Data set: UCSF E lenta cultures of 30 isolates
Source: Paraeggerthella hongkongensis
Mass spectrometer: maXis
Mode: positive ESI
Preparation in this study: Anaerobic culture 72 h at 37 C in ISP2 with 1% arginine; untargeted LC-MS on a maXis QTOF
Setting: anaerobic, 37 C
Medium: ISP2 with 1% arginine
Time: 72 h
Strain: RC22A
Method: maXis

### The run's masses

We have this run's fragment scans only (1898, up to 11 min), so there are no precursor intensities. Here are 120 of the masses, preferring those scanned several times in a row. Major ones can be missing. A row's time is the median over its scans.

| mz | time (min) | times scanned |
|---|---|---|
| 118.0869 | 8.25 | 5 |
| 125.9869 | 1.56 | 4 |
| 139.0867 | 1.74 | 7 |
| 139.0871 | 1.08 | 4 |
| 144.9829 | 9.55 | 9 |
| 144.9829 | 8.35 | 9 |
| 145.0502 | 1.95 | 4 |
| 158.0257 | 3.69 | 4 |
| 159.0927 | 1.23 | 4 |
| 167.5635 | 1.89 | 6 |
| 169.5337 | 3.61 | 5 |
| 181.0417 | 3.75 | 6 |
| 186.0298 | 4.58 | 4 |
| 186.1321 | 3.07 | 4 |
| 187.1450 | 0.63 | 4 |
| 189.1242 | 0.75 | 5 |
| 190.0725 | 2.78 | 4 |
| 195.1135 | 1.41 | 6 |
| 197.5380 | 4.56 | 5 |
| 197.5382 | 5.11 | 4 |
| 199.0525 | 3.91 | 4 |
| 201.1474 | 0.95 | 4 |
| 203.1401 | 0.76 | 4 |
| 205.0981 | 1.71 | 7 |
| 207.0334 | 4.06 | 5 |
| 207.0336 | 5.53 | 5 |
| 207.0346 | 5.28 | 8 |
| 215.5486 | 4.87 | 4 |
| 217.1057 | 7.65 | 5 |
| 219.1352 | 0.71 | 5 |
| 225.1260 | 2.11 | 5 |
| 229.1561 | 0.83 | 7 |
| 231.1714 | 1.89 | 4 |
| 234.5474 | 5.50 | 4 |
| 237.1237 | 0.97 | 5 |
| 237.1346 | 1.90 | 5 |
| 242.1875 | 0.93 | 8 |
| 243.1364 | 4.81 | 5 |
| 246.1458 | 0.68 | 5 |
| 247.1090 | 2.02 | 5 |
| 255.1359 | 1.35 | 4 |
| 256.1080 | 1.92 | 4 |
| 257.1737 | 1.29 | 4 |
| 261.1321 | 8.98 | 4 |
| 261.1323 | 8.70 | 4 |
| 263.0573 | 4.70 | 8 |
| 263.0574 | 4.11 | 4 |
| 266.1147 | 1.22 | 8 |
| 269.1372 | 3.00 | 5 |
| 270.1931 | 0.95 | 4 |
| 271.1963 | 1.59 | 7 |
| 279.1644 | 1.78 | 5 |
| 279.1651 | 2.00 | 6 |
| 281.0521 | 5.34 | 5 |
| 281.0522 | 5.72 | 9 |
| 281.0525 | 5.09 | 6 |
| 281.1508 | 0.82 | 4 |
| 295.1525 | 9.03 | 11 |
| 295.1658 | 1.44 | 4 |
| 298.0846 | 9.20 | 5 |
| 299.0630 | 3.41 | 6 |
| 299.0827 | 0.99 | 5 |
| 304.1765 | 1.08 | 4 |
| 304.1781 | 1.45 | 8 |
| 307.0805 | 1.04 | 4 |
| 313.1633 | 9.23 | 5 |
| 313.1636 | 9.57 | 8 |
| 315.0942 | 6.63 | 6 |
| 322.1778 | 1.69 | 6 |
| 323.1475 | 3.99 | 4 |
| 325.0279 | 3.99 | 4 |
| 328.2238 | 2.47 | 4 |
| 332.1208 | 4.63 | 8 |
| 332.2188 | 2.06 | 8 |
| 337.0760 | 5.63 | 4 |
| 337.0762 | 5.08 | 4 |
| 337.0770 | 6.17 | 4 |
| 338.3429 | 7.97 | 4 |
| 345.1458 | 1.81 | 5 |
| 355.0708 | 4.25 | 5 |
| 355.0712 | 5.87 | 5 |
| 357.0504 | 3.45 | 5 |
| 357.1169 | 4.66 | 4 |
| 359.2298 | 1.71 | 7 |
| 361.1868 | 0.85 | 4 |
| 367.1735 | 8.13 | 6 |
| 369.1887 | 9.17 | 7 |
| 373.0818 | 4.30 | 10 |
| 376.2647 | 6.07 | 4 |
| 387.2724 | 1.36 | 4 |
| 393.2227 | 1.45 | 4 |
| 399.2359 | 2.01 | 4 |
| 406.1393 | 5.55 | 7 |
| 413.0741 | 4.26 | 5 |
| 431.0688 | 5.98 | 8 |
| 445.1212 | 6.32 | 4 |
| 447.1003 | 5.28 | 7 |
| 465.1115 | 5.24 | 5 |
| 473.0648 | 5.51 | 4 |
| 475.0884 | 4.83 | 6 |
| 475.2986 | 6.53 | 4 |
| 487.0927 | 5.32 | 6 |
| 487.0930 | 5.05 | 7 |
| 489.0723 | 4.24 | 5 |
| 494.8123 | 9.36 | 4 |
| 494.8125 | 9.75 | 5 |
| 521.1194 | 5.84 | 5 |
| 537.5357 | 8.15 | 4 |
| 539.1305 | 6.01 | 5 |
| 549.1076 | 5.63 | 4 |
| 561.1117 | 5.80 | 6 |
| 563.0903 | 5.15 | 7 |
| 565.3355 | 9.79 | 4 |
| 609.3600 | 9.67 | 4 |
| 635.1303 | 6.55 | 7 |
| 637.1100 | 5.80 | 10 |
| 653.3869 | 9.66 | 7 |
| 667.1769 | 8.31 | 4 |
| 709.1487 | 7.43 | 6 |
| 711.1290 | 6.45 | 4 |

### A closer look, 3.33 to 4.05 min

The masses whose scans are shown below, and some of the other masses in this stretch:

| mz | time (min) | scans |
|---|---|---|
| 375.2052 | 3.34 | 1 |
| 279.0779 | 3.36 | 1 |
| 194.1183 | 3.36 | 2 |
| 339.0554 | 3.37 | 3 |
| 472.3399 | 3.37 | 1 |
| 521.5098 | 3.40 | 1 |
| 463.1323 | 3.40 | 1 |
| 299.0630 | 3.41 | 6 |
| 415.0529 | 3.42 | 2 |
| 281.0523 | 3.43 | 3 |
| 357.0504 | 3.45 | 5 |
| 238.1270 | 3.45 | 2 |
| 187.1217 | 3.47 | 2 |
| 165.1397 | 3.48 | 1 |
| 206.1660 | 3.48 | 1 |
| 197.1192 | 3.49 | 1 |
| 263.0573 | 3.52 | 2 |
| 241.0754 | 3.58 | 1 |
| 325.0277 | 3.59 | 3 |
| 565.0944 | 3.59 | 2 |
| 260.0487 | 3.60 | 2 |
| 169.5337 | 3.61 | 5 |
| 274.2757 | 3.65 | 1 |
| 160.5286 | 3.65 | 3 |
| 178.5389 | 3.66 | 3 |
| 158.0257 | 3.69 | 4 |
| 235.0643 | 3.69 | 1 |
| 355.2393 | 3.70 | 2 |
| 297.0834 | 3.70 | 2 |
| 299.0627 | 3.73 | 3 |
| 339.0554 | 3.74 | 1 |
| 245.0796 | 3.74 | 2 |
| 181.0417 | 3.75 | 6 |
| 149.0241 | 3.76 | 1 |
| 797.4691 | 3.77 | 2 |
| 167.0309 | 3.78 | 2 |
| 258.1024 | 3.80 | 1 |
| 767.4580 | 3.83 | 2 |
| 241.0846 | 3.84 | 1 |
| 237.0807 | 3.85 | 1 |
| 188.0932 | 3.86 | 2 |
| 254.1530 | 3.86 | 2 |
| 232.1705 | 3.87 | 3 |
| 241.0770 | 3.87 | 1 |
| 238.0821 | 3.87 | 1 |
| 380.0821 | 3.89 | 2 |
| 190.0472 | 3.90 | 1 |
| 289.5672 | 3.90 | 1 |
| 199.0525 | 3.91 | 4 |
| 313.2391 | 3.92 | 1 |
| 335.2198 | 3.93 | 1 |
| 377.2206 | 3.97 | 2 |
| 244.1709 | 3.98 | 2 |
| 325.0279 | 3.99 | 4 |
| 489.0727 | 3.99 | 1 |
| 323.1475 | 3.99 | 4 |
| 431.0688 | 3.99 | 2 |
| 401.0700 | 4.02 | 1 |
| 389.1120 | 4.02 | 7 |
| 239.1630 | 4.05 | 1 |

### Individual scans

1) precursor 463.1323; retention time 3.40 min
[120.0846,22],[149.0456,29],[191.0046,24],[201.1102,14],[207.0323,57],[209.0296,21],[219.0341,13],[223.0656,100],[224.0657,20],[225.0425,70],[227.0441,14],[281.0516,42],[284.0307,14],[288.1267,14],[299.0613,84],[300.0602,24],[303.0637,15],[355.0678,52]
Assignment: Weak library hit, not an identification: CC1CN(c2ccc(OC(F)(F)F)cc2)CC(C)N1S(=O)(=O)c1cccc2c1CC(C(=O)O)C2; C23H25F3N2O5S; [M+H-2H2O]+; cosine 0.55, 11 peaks. Formula: undetermined.

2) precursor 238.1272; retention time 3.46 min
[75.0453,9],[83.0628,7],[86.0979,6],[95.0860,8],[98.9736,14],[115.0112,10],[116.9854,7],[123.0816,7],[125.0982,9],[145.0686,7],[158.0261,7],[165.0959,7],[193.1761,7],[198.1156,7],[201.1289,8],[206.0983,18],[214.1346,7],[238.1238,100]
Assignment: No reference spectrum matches. Formula: undetermined. Low-mass fragments fit 123.0816 C8H11O+, 95.0860 C7H11+.

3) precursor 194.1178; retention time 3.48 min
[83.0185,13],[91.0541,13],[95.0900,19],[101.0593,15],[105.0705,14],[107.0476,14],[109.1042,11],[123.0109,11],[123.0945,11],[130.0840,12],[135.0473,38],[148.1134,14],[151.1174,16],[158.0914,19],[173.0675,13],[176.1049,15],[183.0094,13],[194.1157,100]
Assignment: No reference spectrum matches. Formula: undetermined. Low-mass fragments fit 105.0705 C8H9+, 91.0541 C7H7+. Often a marker: 91.0541 (benzyl or tropylium); isomers are possible.

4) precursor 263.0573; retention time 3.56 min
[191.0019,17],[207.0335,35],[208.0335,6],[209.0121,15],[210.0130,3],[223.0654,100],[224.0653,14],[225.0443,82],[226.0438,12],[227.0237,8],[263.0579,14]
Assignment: Reads as siloxane background ion. Estimated probability 0.95.

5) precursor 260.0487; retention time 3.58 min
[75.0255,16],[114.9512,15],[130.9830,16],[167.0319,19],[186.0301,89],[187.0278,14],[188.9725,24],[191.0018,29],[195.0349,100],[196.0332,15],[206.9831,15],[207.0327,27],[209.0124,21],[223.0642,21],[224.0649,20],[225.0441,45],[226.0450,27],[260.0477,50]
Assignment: Reads as metal adduct ion. Estimated probability 0.54.

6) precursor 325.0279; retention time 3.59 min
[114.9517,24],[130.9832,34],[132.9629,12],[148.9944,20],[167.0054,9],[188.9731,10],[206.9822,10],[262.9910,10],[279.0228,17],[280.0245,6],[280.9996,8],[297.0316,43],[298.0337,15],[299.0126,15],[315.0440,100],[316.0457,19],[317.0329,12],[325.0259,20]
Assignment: Reads as calcium adduct ion (CaC9H17O8S+). Estimated probability 0.61.

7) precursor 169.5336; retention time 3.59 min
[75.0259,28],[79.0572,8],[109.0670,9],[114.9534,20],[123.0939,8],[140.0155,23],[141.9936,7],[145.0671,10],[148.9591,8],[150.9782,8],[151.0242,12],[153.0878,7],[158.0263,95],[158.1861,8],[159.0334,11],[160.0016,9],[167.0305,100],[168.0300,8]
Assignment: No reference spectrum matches. Formula: undetermined.

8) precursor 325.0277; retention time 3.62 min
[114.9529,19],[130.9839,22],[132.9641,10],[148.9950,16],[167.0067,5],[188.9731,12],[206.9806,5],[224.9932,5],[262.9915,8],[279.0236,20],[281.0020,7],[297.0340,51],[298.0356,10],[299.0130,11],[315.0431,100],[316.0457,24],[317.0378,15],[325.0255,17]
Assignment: Reads as calcium adduct ion (CaC9H17O8S+). Estimated probability 0.61.

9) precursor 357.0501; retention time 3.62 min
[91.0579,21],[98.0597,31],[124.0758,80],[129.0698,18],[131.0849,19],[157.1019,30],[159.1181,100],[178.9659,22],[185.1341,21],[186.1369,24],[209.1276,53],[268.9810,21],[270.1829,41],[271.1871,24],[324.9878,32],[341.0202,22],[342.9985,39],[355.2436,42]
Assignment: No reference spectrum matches. Formula candidates: C15H18ClN2O2S2+ 0.25. Low-mass fragments fit 129.0698 C10H9+.

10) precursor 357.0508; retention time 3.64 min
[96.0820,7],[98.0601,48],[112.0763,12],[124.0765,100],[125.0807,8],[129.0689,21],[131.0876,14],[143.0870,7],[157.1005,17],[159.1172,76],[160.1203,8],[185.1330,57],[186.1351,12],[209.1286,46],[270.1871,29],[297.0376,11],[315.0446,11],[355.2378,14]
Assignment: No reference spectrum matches. Formula: undetermined. Low-mass fragments fit 124.0765 C7H10NO+, 112.0763 C6H10NO+.

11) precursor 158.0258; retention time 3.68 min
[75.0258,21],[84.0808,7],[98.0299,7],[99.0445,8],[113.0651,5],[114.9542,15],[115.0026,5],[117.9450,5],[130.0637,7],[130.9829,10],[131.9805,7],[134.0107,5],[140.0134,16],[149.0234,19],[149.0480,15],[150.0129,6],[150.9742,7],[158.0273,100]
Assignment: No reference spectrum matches. Formula: undetermined. Low-mass fragments fit 99.0445 C5H7O2+.

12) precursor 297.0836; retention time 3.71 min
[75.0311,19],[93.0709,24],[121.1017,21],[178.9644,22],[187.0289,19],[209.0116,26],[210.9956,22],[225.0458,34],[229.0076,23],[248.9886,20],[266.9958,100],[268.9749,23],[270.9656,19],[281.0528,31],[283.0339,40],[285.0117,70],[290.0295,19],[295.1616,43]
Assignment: Reads as siloxane background ion. A better scan would help confirm this. Estimated probability 0.93.

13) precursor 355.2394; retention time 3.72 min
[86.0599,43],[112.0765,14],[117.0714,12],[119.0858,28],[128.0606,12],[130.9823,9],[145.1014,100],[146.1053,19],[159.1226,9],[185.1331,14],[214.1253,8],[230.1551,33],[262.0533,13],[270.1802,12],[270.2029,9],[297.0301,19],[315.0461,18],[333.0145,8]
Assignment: Tentative composition C22H31N2O2+. Estimated probability 0.80.
Fragment ions: 86.0599 C4H8NO+; 112.0765 C6H10NO+; 119.0858 C9H11+; 145.1014 C11H13+; 185.1331 C14H17+ (C8H14N2O2 lost); 230.1551 C15H20NO+ (C7H11NO lost)

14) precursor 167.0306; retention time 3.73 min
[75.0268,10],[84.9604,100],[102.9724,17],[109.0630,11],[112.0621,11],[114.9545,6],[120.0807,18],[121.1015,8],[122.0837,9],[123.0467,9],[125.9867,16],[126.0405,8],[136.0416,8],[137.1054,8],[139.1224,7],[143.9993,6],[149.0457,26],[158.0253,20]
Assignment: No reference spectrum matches. Formula: undetermined.

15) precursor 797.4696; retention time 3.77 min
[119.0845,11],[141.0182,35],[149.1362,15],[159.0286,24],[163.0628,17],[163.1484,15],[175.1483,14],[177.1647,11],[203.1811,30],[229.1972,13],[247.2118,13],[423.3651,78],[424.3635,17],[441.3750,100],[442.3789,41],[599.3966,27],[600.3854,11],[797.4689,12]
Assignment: [M+H]+ of C42H68O14; a weak lead is Soyasaponin III, CC1(C)CC(O)C2(C)CCC3(C)C(=CCC4C5(C)CCC(OC6OC(C(=O)O)C(O)C(O)C6OC6OC(CO)C(O)C(O)C6O)C(C)(CO)C5CCC43C)C2C1 or something close to it. Estimated probability 0.65.
Fragment ions: 141.0182 C6H5O4+; 159.0286 C6H7O5+; 163.1484 C12H19+; 175.1483 C13H19+; 177.1647 C13H21+; 203.1811 C15H23+; 423.3651 C30H47O+; 441.3750 C30H49O2+; 599.3966 C36H55O7+ (C6H14O7 lost); 797.4689 C42H69O14+ precursor

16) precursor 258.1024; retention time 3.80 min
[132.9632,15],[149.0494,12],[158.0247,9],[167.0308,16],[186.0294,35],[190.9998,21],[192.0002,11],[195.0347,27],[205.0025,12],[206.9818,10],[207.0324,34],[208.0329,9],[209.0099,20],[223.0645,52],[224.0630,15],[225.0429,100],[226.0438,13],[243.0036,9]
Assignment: Reads as siloxane background ion. Estimated probability 0.95.

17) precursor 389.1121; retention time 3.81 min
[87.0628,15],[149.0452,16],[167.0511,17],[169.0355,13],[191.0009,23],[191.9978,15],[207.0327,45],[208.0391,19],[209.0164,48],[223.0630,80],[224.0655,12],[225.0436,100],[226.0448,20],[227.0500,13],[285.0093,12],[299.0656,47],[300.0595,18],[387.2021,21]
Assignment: Reads as siloxane background ion. Estimated probability 0.68.

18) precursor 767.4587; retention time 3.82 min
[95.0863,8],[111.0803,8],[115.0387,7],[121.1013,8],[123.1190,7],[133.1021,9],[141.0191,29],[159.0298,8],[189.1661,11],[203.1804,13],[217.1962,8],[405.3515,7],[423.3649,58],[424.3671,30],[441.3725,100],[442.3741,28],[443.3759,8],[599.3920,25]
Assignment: Likely Soyasaponin IV, CC1(C)CC(O)C2(C)CCC3(C)C(=CCC4C5(C)CCC(OC6OC(C(=O)O)C(O)C(O)C6OC6OCC(O)C(O)C6O)C(C)(CO)C5CCC43C)C2C1 or a close isomer (C41H66O13, [M+H]+). Estimated probability 0.82.
Fragment ions: 95.0863 C7H11+; 111.0803 C7H11O+; 115.0387 C5H7O3+; 121.1013 C9H13+; 133.1021 C10H13+; 141.0191 C6H5O4+; 159.0298 C6H7O5+; 203.1804 C15H23+; 217.1962 C16H25+; 405.3515 C30H45+; 423.3649 C30H47O+; 441.3725 C30H49O2+; 599.3920 C36H55O7+ (C5H12O6 lost)
Possible structures for C41H66O13 [M+H]+ (probability): Soyasaponin IV, CC1(C)CC(O)C2(C)CCC3(C)C(=CCC4C5(C)CCC(OC6OC(C(=O)O)C(O)C(O)C6OC6OCC(O)C(O)C6O)C(C)(CO)C5CCC43C)C2C1, p=30%; CC1(C)CC(O)C2(C)CCC3(C)C(=CCC4C5(C)CCC(OC6OC(C(=O)O)C(O)C(O)C6OC6OC(CO)C(O)C6O)C(C)(CO)C5CCC43C)C2C1, p=5%; other, p=65%

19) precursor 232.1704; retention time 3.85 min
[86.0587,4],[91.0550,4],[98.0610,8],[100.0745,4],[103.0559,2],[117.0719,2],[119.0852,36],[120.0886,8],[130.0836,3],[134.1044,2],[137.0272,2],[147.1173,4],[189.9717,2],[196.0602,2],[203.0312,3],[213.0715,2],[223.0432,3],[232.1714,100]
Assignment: Likely formula C15H21NO ([M+H]+, ion C15H22NO+). Estimated probability 0.79.
Fragment ions: 91.0550 C7H7+ (C8H15NO lost); 98.0610 C5H8NO+ (C10H14 lost); 119.0852 C9H11+ (C6H11NO lost); 147.1173 C11H15+ (C4H7NO lost); 232.1714 C15H22NO+ precursor

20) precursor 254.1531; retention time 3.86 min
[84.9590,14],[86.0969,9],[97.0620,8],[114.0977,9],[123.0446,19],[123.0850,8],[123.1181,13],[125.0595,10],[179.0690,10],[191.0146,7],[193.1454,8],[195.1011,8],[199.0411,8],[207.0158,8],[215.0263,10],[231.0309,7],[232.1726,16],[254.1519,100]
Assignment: Comes out with scan 19, and the two masses fit one molecule, C15H21NO, as [M+H]+ there and [M+Na]+ here. The ion is then C15H21NNaO+.

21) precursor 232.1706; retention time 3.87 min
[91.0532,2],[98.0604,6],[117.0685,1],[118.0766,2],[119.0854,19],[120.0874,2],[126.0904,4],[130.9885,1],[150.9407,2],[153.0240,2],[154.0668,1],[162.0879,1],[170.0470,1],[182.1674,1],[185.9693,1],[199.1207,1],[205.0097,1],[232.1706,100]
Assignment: Tentative composition C15H22NO+. Estimated probability 0.87.
Fragment ions: 98.0604 C5H8NO+ (C10H14 lost); 119.0854 C9H11+ (C6H11NO lost); 232.1706 C15H22NO+ precursor

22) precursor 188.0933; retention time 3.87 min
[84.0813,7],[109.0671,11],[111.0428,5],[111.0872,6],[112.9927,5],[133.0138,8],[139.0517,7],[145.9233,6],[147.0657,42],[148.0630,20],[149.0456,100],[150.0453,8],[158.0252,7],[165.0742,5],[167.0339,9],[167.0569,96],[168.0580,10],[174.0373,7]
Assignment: Reads as siloxane background ion. Estimated probability 0.95.

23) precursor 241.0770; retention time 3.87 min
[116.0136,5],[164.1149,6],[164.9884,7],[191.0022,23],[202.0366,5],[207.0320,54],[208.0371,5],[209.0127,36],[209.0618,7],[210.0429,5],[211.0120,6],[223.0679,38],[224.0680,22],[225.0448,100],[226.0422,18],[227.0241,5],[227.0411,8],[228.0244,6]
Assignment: Reads as siloxane background ion. Estimated probability 0.95.

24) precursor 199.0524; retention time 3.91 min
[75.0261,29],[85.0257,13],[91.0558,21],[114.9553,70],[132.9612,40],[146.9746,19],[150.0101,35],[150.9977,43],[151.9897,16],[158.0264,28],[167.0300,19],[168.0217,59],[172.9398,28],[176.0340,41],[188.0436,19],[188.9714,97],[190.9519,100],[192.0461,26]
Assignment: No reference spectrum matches. Formula: undetermined.

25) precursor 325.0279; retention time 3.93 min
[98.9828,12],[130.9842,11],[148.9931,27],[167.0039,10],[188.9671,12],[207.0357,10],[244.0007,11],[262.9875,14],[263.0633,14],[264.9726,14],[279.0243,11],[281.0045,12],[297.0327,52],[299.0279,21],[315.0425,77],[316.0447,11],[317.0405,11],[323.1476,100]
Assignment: Reads as siloxane background ion. A better scan would help confirm this. Estimated probability 0.93.

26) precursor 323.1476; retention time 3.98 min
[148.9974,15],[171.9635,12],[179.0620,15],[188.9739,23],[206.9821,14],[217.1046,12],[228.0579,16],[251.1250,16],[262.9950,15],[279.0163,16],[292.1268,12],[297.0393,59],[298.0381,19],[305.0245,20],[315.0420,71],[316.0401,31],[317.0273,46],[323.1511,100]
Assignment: Tentative composition C17H23O6+. This spectrum alone may not be enough to confirm it. Much of the strong signal is not assigned to this ion.

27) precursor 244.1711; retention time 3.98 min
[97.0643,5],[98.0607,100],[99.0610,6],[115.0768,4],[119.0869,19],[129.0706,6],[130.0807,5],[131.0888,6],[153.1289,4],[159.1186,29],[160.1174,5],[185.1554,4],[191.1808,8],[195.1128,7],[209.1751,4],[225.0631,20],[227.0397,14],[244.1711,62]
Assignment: Likely formula C16H21NO ([M+H]+, ion C16H22NO+). A better scan would help confirm this. Estimated probability 0.77.
Fragment ions: 97.0643 C6H9O+ (C10H13N lost); 98.0607 C5H8NO+ (C11H14 lost); 129.0706 C10H9+ (C6H13NO lost); 244.1711 C16H22NO+ precursor

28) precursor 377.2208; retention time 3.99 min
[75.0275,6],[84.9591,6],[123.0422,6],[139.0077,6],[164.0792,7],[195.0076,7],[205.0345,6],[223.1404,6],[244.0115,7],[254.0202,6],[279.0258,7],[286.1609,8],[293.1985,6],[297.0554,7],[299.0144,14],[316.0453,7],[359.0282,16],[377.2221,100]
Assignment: Tentative composition C22H30N2NaO2+. This ion alone may not settle the call.

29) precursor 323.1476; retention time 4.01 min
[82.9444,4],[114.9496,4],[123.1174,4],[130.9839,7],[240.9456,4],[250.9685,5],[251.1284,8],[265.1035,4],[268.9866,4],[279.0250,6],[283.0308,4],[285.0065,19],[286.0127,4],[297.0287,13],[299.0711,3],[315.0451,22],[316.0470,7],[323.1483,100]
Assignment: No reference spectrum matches. Formula: undetermined. Low-mass fragments fit 123.1174 C9H15+.

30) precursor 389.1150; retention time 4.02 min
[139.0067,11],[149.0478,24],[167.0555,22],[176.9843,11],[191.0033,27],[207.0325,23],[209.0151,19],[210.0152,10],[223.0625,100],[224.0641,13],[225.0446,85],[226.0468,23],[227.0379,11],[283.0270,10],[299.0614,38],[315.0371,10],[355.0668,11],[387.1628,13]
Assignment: Reads as siloxane background ion. Estimated probability 0.59.

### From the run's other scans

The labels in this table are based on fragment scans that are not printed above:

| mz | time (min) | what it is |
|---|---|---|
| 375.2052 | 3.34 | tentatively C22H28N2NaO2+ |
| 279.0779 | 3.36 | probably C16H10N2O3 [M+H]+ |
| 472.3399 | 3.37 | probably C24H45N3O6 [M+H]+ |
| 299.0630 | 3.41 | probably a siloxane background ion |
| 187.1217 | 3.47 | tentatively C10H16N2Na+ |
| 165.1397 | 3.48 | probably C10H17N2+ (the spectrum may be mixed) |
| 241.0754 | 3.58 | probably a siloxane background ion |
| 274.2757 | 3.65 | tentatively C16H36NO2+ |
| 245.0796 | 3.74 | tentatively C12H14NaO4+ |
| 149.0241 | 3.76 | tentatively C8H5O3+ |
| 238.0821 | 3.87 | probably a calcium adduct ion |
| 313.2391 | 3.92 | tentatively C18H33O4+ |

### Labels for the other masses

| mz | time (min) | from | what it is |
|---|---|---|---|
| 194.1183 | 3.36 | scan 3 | unknown |
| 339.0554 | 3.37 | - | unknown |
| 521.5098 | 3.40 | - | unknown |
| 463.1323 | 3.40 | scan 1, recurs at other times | unknown (perhaps background, or a peak's tail) |
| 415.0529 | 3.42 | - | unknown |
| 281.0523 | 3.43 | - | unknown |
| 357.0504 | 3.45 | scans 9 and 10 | unknown |
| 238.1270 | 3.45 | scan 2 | unknown |
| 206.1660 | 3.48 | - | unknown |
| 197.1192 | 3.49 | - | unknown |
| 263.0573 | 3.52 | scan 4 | probably a siloxane background ion |
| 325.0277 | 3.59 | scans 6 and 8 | probably a calcium adduct ion |
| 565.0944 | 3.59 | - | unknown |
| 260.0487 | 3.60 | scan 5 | probably a metal adduct ion |
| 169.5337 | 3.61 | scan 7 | unknown |
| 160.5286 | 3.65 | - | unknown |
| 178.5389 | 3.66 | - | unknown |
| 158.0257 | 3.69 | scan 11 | unknown |
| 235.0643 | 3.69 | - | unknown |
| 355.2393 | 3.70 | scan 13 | tentatively C22H31N2O2+ |
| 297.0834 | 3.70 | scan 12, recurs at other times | probably a siloxane background ion (perhaps background, or a peak's tail) |
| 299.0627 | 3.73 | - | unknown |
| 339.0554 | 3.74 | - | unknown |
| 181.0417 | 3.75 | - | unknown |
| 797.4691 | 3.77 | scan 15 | tentatively Soyasaponin III or an isomer, C42H68O14 [M+H]+ |
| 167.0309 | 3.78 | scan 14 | unknown |
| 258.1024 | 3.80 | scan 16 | probably a siloxane background ion |
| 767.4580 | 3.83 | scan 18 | likely Soyasaponin IV or an isomer, C41H66O13 [M+H]+ |
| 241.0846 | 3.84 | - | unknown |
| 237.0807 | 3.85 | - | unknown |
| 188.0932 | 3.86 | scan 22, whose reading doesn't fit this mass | unknown |
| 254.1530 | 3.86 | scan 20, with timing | probably [M+Na]+ of the molecule that gives 232.1705 (C15H21NO) |
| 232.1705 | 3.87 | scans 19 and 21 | probably C15H21NO [M+H]+ |
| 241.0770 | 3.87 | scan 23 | probably a siloxane background ion |
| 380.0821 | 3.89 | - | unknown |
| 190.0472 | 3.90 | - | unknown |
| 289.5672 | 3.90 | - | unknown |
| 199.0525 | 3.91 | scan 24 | unknown |
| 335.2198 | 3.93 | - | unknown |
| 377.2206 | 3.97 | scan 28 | tentatively C22H30N2NaO2+ |
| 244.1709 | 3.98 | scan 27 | probably C16H21NO [M+H]+ |
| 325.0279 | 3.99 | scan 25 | probably a siloxane background ion |
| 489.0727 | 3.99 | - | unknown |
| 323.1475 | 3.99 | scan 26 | tentatively C17H23O6+ (the spectrum may be mixed) |
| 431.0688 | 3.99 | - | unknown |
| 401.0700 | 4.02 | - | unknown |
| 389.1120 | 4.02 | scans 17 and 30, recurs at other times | probably a siloxane background ion (perhaps background, or a peak's tail) |
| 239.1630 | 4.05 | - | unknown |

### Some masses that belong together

- At 3.87 min, 2 masses probably come from one molecule, C15H21NO: 232.1705 [M+H]+ and 254.1530 [M+Na]+.